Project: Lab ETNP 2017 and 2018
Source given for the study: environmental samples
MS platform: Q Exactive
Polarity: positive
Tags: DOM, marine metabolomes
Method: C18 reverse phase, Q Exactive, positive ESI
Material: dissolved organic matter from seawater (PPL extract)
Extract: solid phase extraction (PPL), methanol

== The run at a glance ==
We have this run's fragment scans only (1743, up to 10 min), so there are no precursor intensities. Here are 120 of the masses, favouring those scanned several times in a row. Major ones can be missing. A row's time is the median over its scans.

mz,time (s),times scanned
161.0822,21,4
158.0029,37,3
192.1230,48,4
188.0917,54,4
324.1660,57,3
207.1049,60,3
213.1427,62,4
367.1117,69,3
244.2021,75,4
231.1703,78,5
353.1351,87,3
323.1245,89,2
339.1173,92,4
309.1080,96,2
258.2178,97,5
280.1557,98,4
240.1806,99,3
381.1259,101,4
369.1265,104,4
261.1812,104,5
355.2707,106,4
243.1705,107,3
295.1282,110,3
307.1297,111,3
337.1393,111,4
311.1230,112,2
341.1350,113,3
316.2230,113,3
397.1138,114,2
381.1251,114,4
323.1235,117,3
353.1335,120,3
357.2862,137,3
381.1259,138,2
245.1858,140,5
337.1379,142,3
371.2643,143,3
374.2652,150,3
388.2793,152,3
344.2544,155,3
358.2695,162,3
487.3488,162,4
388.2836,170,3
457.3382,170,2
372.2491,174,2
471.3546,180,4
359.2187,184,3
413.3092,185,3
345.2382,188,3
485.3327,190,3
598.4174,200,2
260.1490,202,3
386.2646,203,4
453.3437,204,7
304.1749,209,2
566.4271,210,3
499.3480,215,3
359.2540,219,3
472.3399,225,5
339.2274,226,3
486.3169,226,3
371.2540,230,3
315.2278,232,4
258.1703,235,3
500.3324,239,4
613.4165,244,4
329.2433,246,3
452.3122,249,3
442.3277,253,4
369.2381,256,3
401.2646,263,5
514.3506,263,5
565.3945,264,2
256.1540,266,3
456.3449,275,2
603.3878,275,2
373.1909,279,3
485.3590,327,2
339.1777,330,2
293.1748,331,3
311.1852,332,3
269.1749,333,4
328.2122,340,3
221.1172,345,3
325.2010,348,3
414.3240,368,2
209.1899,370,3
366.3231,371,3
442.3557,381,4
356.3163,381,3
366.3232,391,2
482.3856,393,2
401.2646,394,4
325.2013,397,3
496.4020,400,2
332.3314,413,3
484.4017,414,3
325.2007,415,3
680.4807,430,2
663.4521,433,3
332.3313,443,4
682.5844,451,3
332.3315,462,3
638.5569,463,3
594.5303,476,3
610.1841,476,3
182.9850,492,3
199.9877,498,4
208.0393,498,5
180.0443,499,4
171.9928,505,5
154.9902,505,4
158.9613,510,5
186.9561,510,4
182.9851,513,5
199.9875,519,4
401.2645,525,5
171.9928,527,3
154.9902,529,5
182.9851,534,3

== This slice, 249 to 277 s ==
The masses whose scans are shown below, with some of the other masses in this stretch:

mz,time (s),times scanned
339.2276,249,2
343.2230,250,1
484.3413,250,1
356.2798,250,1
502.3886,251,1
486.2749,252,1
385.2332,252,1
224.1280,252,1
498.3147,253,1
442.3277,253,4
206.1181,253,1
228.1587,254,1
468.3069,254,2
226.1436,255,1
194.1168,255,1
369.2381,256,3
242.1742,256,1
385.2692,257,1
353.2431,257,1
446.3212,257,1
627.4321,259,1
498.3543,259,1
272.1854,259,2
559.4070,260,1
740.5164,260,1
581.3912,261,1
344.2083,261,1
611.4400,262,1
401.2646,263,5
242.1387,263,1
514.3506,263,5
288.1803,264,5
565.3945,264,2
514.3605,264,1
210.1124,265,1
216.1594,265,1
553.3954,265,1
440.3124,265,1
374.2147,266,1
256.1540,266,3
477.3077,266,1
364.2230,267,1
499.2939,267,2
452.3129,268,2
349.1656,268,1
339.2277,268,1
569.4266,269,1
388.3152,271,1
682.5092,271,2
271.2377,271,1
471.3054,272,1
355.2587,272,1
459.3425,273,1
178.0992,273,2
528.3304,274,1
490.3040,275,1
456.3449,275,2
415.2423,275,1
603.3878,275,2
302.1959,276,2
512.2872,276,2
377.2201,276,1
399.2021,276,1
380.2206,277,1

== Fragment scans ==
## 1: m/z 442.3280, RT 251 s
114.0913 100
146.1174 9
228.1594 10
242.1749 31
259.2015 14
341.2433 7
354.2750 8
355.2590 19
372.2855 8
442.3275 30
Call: Ion C23H44N3O5+, likely [M+H]+ of C23H43N3O5; structure open. Class: Fatty Acyls.
Fragment ions:
- 442.3275 = C23H44N3O5+ (precursor)
- 372.2855 = C19H38N3O4+ loss of C4H6O
- 355.2590 = C19H35N2O4+ loss of C4H9NO
- 354.2750 = C19H36N3O3+ loss of C4H8O2
- 341.2433 = C18H33N2O4+
- 259.2015 = C13H27N2O3+
- 242.1749 = C13H24NO3+
- 228.1594 = C12H22NO3+
- 146.1174 = C7H16NO2+
- 114.0913 = C6H12NO+
Ranked candidates for C23H43N3O5 [M+H]+:
- CCCC(=O)NCCCCCC(=O)NCCCCCC(=O)NCCCCCC(=O)OC (in silico): 11%
- not listed: 89%

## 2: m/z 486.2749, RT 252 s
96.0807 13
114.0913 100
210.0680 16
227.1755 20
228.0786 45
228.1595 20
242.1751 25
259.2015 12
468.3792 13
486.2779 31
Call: Small ions: 114.0913 C6H12NO+, 96.0807 C6H10N+.

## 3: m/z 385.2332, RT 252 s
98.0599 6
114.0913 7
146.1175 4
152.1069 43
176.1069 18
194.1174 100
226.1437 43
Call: Tentative formulas, best first: C19H33N2O6+, score 0.62. The first would be C19H32N2O6 as [M+H]+. If C19H33N2O6+: fragments: 226.1437 C12H20NO3+, 194.1174 C11H16NO2+, 176.1069 C11H14NO+, 152.1069 C9H14NO+, 146.1175 C7H16NO2+, 114.0913 C6H12NO+, 98.0599 C5H8NO+.

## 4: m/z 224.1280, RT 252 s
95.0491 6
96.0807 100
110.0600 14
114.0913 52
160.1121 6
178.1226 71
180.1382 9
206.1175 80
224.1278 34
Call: The ion is C12H18NO3+.
Fragment ions:
- 224.1278 = C12H18NO3+ (precursor)
- 206.1175 = C12H16NO2+ loss of H2O
- 180.1382 = C11H18NO+ loss of CO2
- 178.1226 = C11H16NO+ loss of CH2O2
- 160.1121 = C11H14N+ loss of CH2O2 + H2O
- 114.0913 = C6H12NO+
- 110.0600 = C6H8NO+
- 96.0807 = C6H10N+
- 95.0491 = C6H7O+

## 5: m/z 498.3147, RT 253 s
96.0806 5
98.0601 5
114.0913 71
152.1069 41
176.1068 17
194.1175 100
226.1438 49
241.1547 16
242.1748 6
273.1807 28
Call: Small ions: 152.1069 C9H14NO+, 114.0913 C6H12NO+, 98.0601 C5H8NO+.

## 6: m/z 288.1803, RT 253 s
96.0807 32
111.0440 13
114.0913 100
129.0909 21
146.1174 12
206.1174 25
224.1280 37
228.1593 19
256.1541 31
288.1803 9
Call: Ion C14H26NO5+, likely [M+H]+ of C14H25NO5; structure open. Class: Fatty Acyls.
Fragment ions:
- 288.1803 = C14H26NO5+ (precursor)
- 256.1541 = C13H22NO4+ loss of CH4O
- 228.1593 = C12H22NO3+ loss of C2H4O2
- 224.1280 = C12H18NO3+
- 206.1174 = C12H16NO2+
- 146.1174 = C7H16NO2+
- 129.0909 = C7H13O2+
- 114.0913 = C6H12NO+
- 111.0440 = C6H7O2+
- 96.0807 = C6H10N+
Ranked candidates for C14H25NO5 [M+H]+:
- COC(=O)CCCCCNC(=O)CCCCCC(=O)O (in silico): 10%
- COC(=O)CCCCCNC(=O)CCCCC(=O)OC (in silico): 5%
- not listed: 85%

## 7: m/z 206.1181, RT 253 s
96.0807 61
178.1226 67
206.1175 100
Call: The ion is C12H16NO2+.
Fragment ions:
- 206.1175 = C12H16NO2+ (precursor)
- 178.1226 = C11H16NO+ loss of CO
- 96.0807 = C6H10N+

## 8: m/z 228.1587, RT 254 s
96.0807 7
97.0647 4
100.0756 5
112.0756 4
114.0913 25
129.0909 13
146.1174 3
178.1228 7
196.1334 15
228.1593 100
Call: The ion is C12H22NO3+.
Fragment ions:
- 228.1593 = C12H22NO3+ (precursor)
- 196.1334 = C11H18NO2+ loss of CH4O
- 178.1228 = C11H16NO+
- 146.1174 = C7H16NO2+ loss of C5H6O
- 129.0909 = C7H13O2+ loss of C5H9NO
- 114.0913 = C6H12NO+
- 112.0756 = C6H10NO+
- 100.0756 = C5H10NO+
- 97.0647 = C6H9O+
- 96.0807 = C6H10N+

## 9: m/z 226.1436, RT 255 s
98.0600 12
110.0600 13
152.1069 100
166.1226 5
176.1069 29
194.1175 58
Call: The ion is C12H20NO3+.
Fragment ions:
- 194.1175 = C11H16NO2+ loss of CH4O
- 176.1069 = C11H14NO+
- 166.1226 = C10H16NO+ loss of C2H4O2
- 152.1069 = C9H14NO+ loss of C3H6O2
- 110.0600 = C6H8NO+
- 98.0600 = C5H8NO+

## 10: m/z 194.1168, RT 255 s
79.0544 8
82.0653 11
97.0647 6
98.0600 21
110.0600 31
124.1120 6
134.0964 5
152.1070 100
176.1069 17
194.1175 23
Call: The ion is C11H16NO2+.
Fragment ions:
- 194.1175 = C11H16NO2+ (precursor)
- 176.1069 = C11H14NO+ loss of H2O
- 152.1070 = C9H14NO+ loss of C2H2O
- 134.0964 = C9H12N+ loss of C2H4O2
- 124.1120 = C8H14N+ loss of C3H2O2
- 110.0600 = C6H8NO+ loss of C5H8O
- 98.0600 = C5H8NO+ loss of C6H8O
- 97.0647 = C6H9O+ loss of C5H7NO
- 82.0653 = C5H8N+
- 79.0544 = C6H7+

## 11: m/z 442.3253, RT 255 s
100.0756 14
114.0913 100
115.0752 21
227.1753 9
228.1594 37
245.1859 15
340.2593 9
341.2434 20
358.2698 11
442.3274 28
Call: Ion C23H44N3O5+, likely [M+H]+ of C23H43N3O5; structure open.
Fragment ions:
- 442.3274 = C23H44N3O5+ (precursor)
- 358.2698 = C18H36N3O4+ loss of C5H8O
- 341.2434 = C18H33N2O4+
- 340.2593 = C18H34N3O3+
- 245.1859 = C12H25N2O3+
- 228.1594 = C12H22NO3+
- 227.1753 = C12H23N2O2+
- 115.0752 = C6H11O2+
- 114.0913 = C6H12NO+
- 100.0756 = C5H10NO+

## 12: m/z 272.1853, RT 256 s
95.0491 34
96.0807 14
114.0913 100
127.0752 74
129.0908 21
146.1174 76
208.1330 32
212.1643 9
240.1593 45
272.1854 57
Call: Ion C14H26NO4+, likely [M+H]+ of C14H25NO4; structure open. Class: Fatty Acyls.
Fragment ions:
- 272.1854 = C14H26NO4+ (precursor)
- 240.1593 = C13H22NO3+ loss of CH4O
- 212.1643 = C12H22NO2+ loss of C2H4O2
- 208.1330 = C12H18NO2+
- 146.1174 = C7H16NO2+
- 129.0908 = C7H13O2+
- 127.0752 = C7H11O2+
- 114.0913 = C6H12NO+
- 96.0807 = C6H10N+
- 95.0491 = C6H7O+

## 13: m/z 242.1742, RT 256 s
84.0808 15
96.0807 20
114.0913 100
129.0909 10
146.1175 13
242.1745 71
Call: The ion is C13H24NO3+. May be an in-source fragment.
Fragment ions:
- 242.1745 = C13H24NO3+ (precursor)
- 146.1175 = C7H16NO2+ loss of C6H8O
- 129.0909 = C7H13O2+
- 114.0913 = C6H12NO+
- 96.0807 = C6H10N+
- 84.0808 = C5H10N+

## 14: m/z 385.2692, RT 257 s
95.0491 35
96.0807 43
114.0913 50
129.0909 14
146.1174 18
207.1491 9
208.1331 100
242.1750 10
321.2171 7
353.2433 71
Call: Ion C20H37N2O5+, likely [M+H]+ of C20H36N2O5; structure open. Class: Fatty Acyls.
Fragment ions:
- 353.2433 = C19H33N2O4+ loss of CH4O
- 321.2171 = C18H29N2O3+
- 242.1750 = C13H24NO3+
- 208.1331 = C12H18NO2+
- 207.1491 = C12H19N2O+
- 146.1174 = C7H16NO2+
- 129.0909 = C7H13O2+
- 114.0913 = C6H12NO+
- 96.0807 = C6H10N+
- 95.0491 = C6H7O+

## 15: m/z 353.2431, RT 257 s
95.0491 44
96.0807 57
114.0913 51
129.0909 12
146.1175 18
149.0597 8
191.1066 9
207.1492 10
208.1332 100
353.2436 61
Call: The ion is C19H33N2O4+. Class: Fatty Acyls.
Fragment ions:
- 353.2436 = C19H33N2O4+ (precursor)
- 208.1332 = C12H18NO2+
- 207.1492 = C12H19N2O+
- 191.1066 = C12H15O2+
- 149.0597 = C9H9O2+
- 146.1175 = C7H16NO2+
- 129.0909 = C7H13O2+
- 114.0913 = C6H12NO+
- 96.0807 = C6H10N+
- 95.0491 = C6H7O+

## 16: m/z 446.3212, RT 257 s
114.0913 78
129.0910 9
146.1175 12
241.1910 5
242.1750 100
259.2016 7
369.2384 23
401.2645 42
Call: Tentative composition C22H44N3O6+.
Fragment ions:
- 401.2645 = C20H37N2O6+ loss of C2H7N
- 369.2384 = C19H33N2O5+
- 259.2016 = C13H27N2O3+
- 242.1750 = C13H24NO3+
- 241.1910 = C13H25N2O2+
- 146.1175 = C7H16NO2+
- 129.0910 = C7H13O2+
- 114.0913 = C6H12NO+

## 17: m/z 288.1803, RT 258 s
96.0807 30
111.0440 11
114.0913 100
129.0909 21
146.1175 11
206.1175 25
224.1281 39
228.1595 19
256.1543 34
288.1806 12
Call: Ion C14H26NO5+, likely [M+H]+ of C14H25NO5; structure open. Class: Fatty Acyls.
Fragment ions:
- 288.1806 = C14H26NO5+ (precursor)
- 256.1543 = C13H22NO4+ loss of CH4O
- 228.1595 = C12H22NO3+ loss of C2H4O2
- 224.1281 = C12H18NO3+
- 206.1175 = C12H16NO2+
- 146.1175 = C7H16NO2+
- 129.0909 = C7H13O2+
- 114.0913 = C6H12NO+
- 111.0440 = C6H7O2+
- 96.0807 = C6H10N+
Ranked candidates for C14H25NO5 [M+H]+:
- COC(=O)CCCCCNC(=O)CCCCCC(=O)O (in silico): 10%
- COC(=O)CCCCCNC(=O)CCCCC(=O)OC (in silico): 5%
- not listed: 85%

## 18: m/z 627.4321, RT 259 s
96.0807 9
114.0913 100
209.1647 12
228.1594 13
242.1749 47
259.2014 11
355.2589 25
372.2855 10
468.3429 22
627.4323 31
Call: [M+H]+ of C32H58N4O8; best candidate, uncertain: COC(=O)CCCCCNC(=O)CCCCCNC(=O)CCCCCNC(=O)CCCCCNC(=O)CCCCC(=O)OC. Class: Fatty Acyls.
Fragment ions:
- 627.4323 = C32H59N4O8+ (precursor)
- 468.3429 = C25H46N3O5+
- 372.2855 = C19H38N3O4+
- 355.2589 = C19H35N2O4+
- 259.2014 = C13H27N2O3+
- 242.1749 = C13H24NO3+
- 228.1594 = C12H22NO3+
- 209.1647 = C12H21N2O+
- 114.0913 = C6H12NO+
- 96.0807 = C6H10N+
Ranked candidates for C32H58N4O8 [M+H]+:
- COC(=O)CCCCCNC(=O)CCCCCNC(=O)CCCCCNC(=O)CCCCCNC(=O)CCCCC(=O)OC: 56%
- not listed: 44%

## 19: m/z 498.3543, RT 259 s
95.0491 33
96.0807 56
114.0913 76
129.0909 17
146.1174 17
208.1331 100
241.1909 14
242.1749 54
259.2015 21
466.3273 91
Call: Ion C26H48N3O6+, likely [M+H]+ of C26H47N3O6; structure open. Class: Fatty Acyls.
Fragment ions:
- 466.3273 = C25H44N3O5+ loss of CH4O
- 259.2015 = C13H27N2O3+
- 242.1749 = C13H24NO3+
- 241.1909 = C13H25N2O2+
- 208.1331 = C12H18NO2+
- 146.1174 = C7H16NO2+
- 129.0909 = C7H13O2+
- 114.0913 = C6H12NO+
- 96.0807 = C6H10N+
- 95.0491 = C6H7O+

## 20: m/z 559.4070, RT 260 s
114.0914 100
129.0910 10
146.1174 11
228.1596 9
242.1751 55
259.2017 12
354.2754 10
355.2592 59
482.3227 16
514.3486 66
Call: Precursor loses C2H7N to 514.3486. Small ions: 146.1174 C7H16NO2+, 129.0910 C7H13O2+, 114.0914 C6H12NO+. Tentative formulas, best first: C28H55N4O7+, score 0.24.

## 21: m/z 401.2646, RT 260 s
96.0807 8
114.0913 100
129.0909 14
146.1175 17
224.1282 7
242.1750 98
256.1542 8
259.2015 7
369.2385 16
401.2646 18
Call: The ion is C20H37N2O6+. Class: Fatty Acyls.
Fragment ions:
- 401.2646 = C20H37N2O6+ (precursor)
- 369.2385 = C19H33N2O5+ loss of CH4O
- 259.2015 = C13H27N2O3+
- 256.1542 = C13H22NO4+
- 242.1750 = C13H24NO3+
- 224.1282 = C12H18NO3+
- 146.1175 = C7H16NO2+
- 129.0909 = C7H13O2+
- 114.0913 = C6H12NO+
- 96.0807 = C6H10N+

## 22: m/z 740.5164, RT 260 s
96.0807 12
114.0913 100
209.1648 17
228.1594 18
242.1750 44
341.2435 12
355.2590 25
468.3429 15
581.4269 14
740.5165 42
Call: [M+H]+ of C38H69N5O9; a weak lead is COC(=O)CCCCCNC(=O)CCCCCNC(=O)CCCCCNC(=O)CCCCCNC(=O)CCCCCNC(=O)CCCCC(=O)OC or something close to it. Class: Fatty Acyls.
Fragment ions:
- 740.5165 = C38H70N5O9+ (precursor)
- 581.4269 = C31H57N4O6+
- 468.3429 = C25H46N3O5+
- 355.2590 = C19H35N2O4+
- 341.2435 = C18H33N2O4+
- 242.1750 = C13H24NO3+
- 228.1594 = C12H22NO3+
- 209.1648 = C12H21N2O+
- 114.0913 = C6H12NO+
- 96.0807 = C6H10N+
Ranked candidates for C38H69N5O9 [M+H]+:
- COC(=O)CCCCCNC(=O)CCCCCNC(=O)CCCCCNC(=O)CCCCCNC(=O)CCCCCNC(=O)CCCCC(=O)OC: 41%
- not listed: 59%

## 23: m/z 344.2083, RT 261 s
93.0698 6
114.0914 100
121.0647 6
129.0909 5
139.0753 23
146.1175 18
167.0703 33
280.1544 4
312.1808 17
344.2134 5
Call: Small ions: 146.1175 C7H16NO2+, 121.0647 C8H9O+, 114.0914 C6H12NO+, 93.0698 C7H9+. Tentative formulas, best first: C17H30NO6+, score 0.37.

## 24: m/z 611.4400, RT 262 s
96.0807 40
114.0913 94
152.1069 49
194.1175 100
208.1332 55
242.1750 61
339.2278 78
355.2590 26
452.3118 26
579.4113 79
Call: Tentative composition C32H59N4O7+.
Fragment ions:
- 579.4113 = C31H55N4O6+ loss of CH4O
- 452.3118 = C24H42N3O5+
- 355.2590 = C19H35N2O4+
- 339.2278 = C18H31N2O4+
- 242.1750 = C13H24NO3+
- 208.1332 = C12H18NO2+
- 194.1175 = C11H16NO2+
- 152.1069 = C9H14NO+
- 114.0913 = C6H12NO+
- 96.0807 = C6H10N+

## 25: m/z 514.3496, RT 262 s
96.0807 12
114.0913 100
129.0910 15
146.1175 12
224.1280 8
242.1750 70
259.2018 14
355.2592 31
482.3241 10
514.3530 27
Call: Likely COC(=O)CCCCCNC(=O)CCCCCNC(=O)CCCCCNC(=O)CCCCC(=O)OC (C26H47N3O7, [M+H]+). Class: Fatty Acyls.
Fragment ions:
- 514.3530 = C26H48N3O7+ (precursor)
- 482.3241 = C25H44N3O6+ loss of CH4O
- 355.2592 = C19H35N2O4+ from *CCCCCC(=O)NCCCCCC(=O)NCCCCCC(=O)OC
- 259.2018 = C13H27N2O3+ from *NCCCCCC(=O)NCCCCCC(=O)OC
- 242.1750 = C13H24NO3+ from *CCCCCC(=O)NCCCCCC(=O)OC
- 224.1280 = C12H18NO3+
- 146.1175 = C7H16NO2+ from *NCCCCCC(=O)OC
- 129.0910 = C7H13O2+ from *CCCCCC(=O)OC
- 114.0913 = C6H12NO+
- 96.0807 = C6H10N+
Ranked candidates for C26H47N3O7 [M+H]+:
- COC(=O)CCCCCNC(=O)CCCCCNC(=O)CCCCCNC(=O)CCCCC(=O)OC: 73%
- not listed: 27%

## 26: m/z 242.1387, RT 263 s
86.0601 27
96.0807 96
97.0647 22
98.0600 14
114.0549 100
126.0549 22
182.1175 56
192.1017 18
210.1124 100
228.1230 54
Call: The ion is C12H20NO4+. Class: Fatty Acyls.
Fragment ions:
- 228.1230 = C11H18NO4+ loss of CH2
- 210.1124 = C11H16NO3+ loss of CH4O
- 192.1017 = C11H14NO2+
- 182.1175 = C10H16NO2+ loss of C2H4O2
- 126.0549 = C6H8NO2+
- 114.0549 = C5H8NO2+
- 98.0600 = C5H8NO+
- 97.0647 = C6H9O+
- 96.0807 = C6H10N+
- 86.0601 = C4H8NO+

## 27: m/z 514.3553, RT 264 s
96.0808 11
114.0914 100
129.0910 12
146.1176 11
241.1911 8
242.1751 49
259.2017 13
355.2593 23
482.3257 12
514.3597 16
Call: Small ions: 146.1176 C7H16NO2+, 129.0910 C7H13O2+, 114.0914 C6H12NO+, 96.0808 C6H10N+.

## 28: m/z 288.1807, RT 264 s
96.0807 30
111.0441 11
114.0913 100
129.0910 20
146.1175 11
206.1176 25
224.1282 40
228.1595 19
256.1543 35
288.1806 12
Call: Ion C14H26NO5+, likely [M+H]+ of C14H25NO5; structure open. Class: Fatty Acyls.
Fragment ions:
- 288.1806 = C14H26NO5+ (precursor)
- 256.1543 = C13H22NO4+ loss of CH4O
- 228.1595 = C12H22NO3+ loss of C2H4O2
- 224.1282 = C12H18NO3+
- 206.1176 = C12H16NO2+
- 146.1175 = C7H16NO2+
- 129.0910 = C7H13O2+
- 114.0913 = C6H12NO+
- 111.0441 = C6H7O2+
- 96.0807 = C6H10N+
Ranked candidates for C14H25NO5 [M+H]+:
- COC(=O)CCCCCNC(=O)CCCCCC(=O)O (in silico): 10%
- COC(=O)CCCCCNC(=O)CCCCC(=O)OC (in silico): 5%
- not listed: 85%

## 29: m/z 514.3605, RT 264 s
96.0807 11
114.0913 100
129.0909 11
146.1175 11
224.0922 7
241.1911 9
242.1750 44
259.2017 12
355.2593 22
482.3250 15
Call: Small ions: 146.1175 C7H16NO2+, 129.0909 C7H13O2+, 114.0913 C6H12NO+, 96.0807 C6H10N+.

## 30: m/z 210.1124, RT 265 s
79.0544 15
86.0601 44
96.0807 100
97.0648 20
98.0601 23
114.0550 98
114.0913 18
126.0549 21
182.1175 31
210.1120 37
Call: The ion is C11H16NO3+.
Fragment ions:
- 210.1120 = C11H16NO3+ (precursor)
- 182.1175 = C10H16NO2+ loss of CO
- 126.0549 = C6H8NO2+ loss of C5H8O
- 114.0913 = C6H12NO+ loss of C5H4O2
- 114.0550 = C5H8NO2+ loss of C6H8O
- 98.0601 = C5H8NO+
- 97.0648 = C6H9O+
- 96.0807 = C6H10N+
- 86.0601 = C4H8NO+
- 79.0544 = C6H7+

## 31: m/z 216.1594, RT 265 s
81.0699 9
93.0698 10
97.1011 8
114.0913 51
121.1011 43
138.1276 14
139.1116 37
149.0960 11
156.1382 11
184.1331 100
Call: Ion C11H22NO3+, likely [M+H]+ of C11H21NO3; structure open. Class: Fatty Acyls.
Fragment ions:
- 184.1331 = C10H18NO2+ loss of CH4O
- 156.1382 = C9H18NO+ loss of C2H4O2
- 149.0960 = C10H13O+
- 139.1116 = C9H15O+ loss of C2H7NO2
- 138.1276 = C9H16N+ loss of C2H6O3
- 121.1011 = C9H13+
- 114.0913 = C6H12NO+
- 97.1011 = C7H13+
- 93.0698 = C7H9+
- 81.0699 = C6H9+

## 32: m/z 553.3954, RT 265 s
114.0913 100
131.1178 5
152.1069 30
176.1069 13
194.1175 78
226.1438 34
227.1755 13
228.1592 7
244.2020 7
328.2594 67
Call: Tentative composition C29H53N4O6+.
Fragment ions:
- 328.2594 = C17H34N3O3+
- 244.2020 = C12H26N3O2+
- 228.1592 = C12H22NO3+
- 227.1755 = C12H23N2O2+
- 226.1438 = C12H20NO3+
- 194.1175 = C11H16NO2+
- 176.1069 = C11H14NO+
- 152.1069 = C9H14NO+
- 131.1178 = C6H15N2O+
- 114.0913 = C6H12NO+

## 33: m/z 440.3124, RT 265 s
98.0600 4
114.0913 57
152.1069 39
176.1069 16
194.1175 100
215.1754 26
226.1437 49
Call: Tentative formulas, best first: C23H42N3O5+, score 0.79. The first would be C23H41N3O5 as [M+H]+. If C23H42N3O5+: assigned product ions: 226.1437 C12H20NO3+, 215.1754 C11H23N2O2+, 194.1175 C11H16NO2+, 176.1069 C11H14NO+, 152.1069 C9H14NO+, 114.0913 C6H12NO+, 98.0600 C5H8NO+.

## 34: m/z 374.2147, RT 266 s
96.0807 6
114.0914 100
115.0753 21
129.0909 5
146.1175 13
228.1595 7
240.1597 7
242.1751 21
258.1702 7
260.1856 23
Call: Small ions: 146.1175 C7H16NO2+, 115.0753 C6H11O2+, 114.0914 C6H12NO+, 96.0807 C6H10N+.

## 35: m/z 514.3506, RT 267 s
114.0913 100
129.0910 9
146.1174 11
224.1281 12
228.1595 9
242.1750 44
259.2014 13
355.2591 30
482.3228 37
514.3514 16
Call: Likely COC(=O)CCCCCNC(=O)CCCCCNC(=O)CCCCCNC(=O)CCCCC(=O)OC (C26H47N3O7, [M+H]+). Class: Fatty Acyls.
Fragment ions:
- 514.3514 = C26H48N3O7+ (precursor)
- 482.3228 = C25H44N3O6+ loss of CH4O
- 355.2591 = C19H35N2O4+ from *CCCCCC(=O)NCCCCCC(=O)NCCCCCC(=O)OC
- 259.2014 = C13H27N2O3+ from *NCCCCCC(=O)NCCCCCC(=O)OC
- 242.1750 = C13H24NO3+ from *CCCCCC(=O)NCCCCCC(=O)OC
- 228.1595 = C12H22NO3+
- 224.1281 = C12H18NO3+
- 146.1174 = C7H16NO2+ from *NCCCCCC(=O)OC
- 129.0910 = C7H13O2+ from *CCCCCC(=O)OC
- 114.0913 = C6H12NO+
Ranked candidates for C26H47N3O7 [M+H]+:
- COC(=O)CCCCCNC(=O)CCCCCNC(=O)CCCCCNC(=O)CCCCC(=O)OC: 72%
- not listed: 28%

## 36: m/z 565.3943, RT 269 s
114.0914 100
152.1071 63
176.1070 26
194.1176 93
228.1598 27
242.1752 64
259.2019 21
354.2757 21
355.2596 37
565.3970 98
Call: Tentative composition C30H53N4O6+.
Fragment ions:
- 565.3970 = C30H53N4O6+ (precursor)
- 355.2596 = C19H35N2O4+
- 354.2757 = C19H36N3O3+
- 259.2019 = C13H27N2O3+
- 242.1752 = C13H24NO3+
- 228.1598 = C12H22NO3+
- 194.1176 = C11H16NO2+
- 176.1070 = C11H14NO+
- 152.1071 = C9H14NO+
- 114.0914 = C6H12NO+

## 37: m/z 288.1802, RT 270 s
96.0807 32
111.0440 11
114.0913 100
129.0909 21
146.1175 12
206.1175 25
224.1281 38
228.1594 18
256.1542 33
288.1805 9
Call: Ion C14H26NO5+, likely [M+H]+ of C14H25NO5; structure open. Class: Fatty Acyls.
Fragment ions:
- 288.1805 = C14H26NO5+ (precursor)
- 256.1542 = C13H22NO4+ loss of CH4O
- 228.1594 = C12H22NO3+ loss of C2H4O2
- 224.1281 = C12H18NO3+
- 206.1175 = C12H16NO2+
- 146.1175 = C7H16NO2+
- 129.0909 = C7H13O2+
- 114.0913 = C6H12NO+
- 111.0440 = C6H7O2+
- 96.0807 = C6H10N+
Ranked candidates for C14H25NO5 [M+H]+:
- COC(=O)CCCCCNC(=O)CCCCCC(=O)O (in silico): 10%
- COC(=O)CCCCCNC(=O)CCCCC(=O)OC (in silico): 5%
- not listed: 85%

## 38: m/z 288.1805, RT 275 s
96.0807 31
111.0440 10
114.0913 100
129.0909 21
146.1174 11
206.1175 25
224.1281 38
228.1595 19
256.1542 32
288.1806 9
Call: Ion C14H26NO5+, likely [M+H]+ of C14H25NO5; structure open. Class: Fatty Acyls.
Fragment ions:
- 288.1806 = C14H26NO5+ (precursor)
- 256.1542 = C13H22NO4+ loss of CH4O
- 228.1595 = C12H22NO3+ loss of C2H4O2
- 224.1281 = C12H18NO3+
- 206.1175 = C12H16NO2+
- 146.1174 = C7H16NO2+
- 129.0909 = C7H13O2+
- 114.0913 = C6H12NO+
- 111.0440 = C6H7O2+
- 96.0807 = C6H10N+
Ranked candidates for C14H25NO5 [M+H]+:
- COC(=O)CCCCCNC(=O)CCCCCC(=O)O (in silico): 10%
- COC(=O)CCCCCNC(=O)CCCCC(=O)OC (in silico): 5%
- not listed: 85%

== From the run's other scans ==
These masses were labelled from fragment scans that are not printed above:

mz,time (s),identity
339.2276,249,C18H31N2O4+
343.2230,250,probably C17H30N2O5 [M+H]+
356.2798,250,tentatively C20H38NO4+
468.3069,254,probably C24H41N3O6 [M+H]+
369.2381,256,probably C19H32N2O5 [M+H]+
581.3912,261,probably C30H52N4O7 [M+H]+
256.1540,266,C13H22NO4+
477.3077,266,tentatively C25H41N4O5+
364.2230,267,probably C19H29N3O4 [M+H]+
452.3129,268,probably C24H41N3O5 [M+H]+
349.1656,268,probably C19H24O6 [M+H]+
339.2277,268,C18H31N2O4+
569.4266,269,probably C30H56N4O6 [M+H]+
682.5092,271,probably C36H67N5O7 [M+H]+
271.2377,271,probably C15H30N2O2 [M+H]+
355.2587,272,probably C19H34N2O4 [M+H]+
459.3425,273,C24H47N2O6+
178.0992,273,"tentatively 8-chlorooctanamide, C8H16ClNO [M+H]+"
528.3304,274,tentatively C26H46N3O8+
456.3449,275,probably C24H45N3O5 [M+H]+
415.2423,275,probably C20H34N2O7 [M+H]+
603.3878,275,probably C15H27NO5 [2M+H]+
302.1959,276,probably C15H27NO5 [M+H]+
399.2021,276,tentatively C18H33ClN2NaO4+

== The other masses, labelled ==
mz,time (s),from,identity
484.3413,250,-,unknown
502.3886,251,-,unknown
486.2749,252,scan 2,unknown
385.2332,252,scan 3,unknown
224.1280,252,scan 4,C12H18NO3+
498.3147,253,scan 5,unknown
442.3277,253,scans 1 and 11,probably C23H43N3O5 [M+H]+
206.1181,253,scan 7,C12H16NO2+
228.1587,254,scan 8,C12H22NO3+
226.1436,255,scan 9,C12H20NO3+
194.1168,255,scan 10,C11H16NO2+
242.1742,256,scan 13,C13H24NO3+
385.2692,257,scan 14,probably C20H36N2O5 [M+H]+
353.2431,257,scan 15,C19H33N2O4+
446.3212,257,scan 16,tentatively C22H44N3O6+
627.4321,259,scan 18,"tentatively COC(=O)CCCCCNC(=O)CCCCCNC(=O)CCCCCNC(=O)CCCCCNC(=O)CCCCC(=O)OC, C32H58N4O8 [M+H]+, usually a lab contaminant"
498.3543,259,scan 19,probably C26H47N3O6 [M+H]+
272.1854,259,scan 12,probably C14H25NO4 [M+H]+
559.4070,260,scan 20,unknown
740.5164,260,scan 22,"tentatively COC(=O)CCCCCNC(=O)CCCCCNC(=O)CCCCCNC(=O)CCCCCNC(=O)CCCCCNC(=O)CCCCC(=O)OC or an isomer, C38H69N5O9 [M+H]+, usually a lab contaminant"
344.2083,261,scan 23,unknown
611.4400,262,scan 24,tentatively C32H59N4O7+
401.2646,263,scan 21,C20H37N2O6+
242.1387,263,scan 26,C12H20NO4+
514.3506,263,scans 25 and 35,"likely COC(=O)CCCCCNC(=O)CCCCCNC(=O)CCCCCNC(=O)CCCCC(=O)OC, C26H47N3O7 [M+H]+, usually a lab contaminant"
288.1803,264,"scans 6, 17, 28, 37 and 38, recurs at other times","probably C14H25NO5 [M+H]+ (perhaps background, or a peak's tail)"
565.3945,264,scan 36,tentatively C30H53N4O6+
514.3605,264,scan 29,unknown
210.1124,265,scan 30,C11H16NO3+
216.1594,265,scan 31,probably C11H21NO3 [M+H]+
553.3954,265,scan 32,tentatively C29H53N4O6+
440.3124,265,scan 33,unknown
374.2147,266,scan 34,unknown
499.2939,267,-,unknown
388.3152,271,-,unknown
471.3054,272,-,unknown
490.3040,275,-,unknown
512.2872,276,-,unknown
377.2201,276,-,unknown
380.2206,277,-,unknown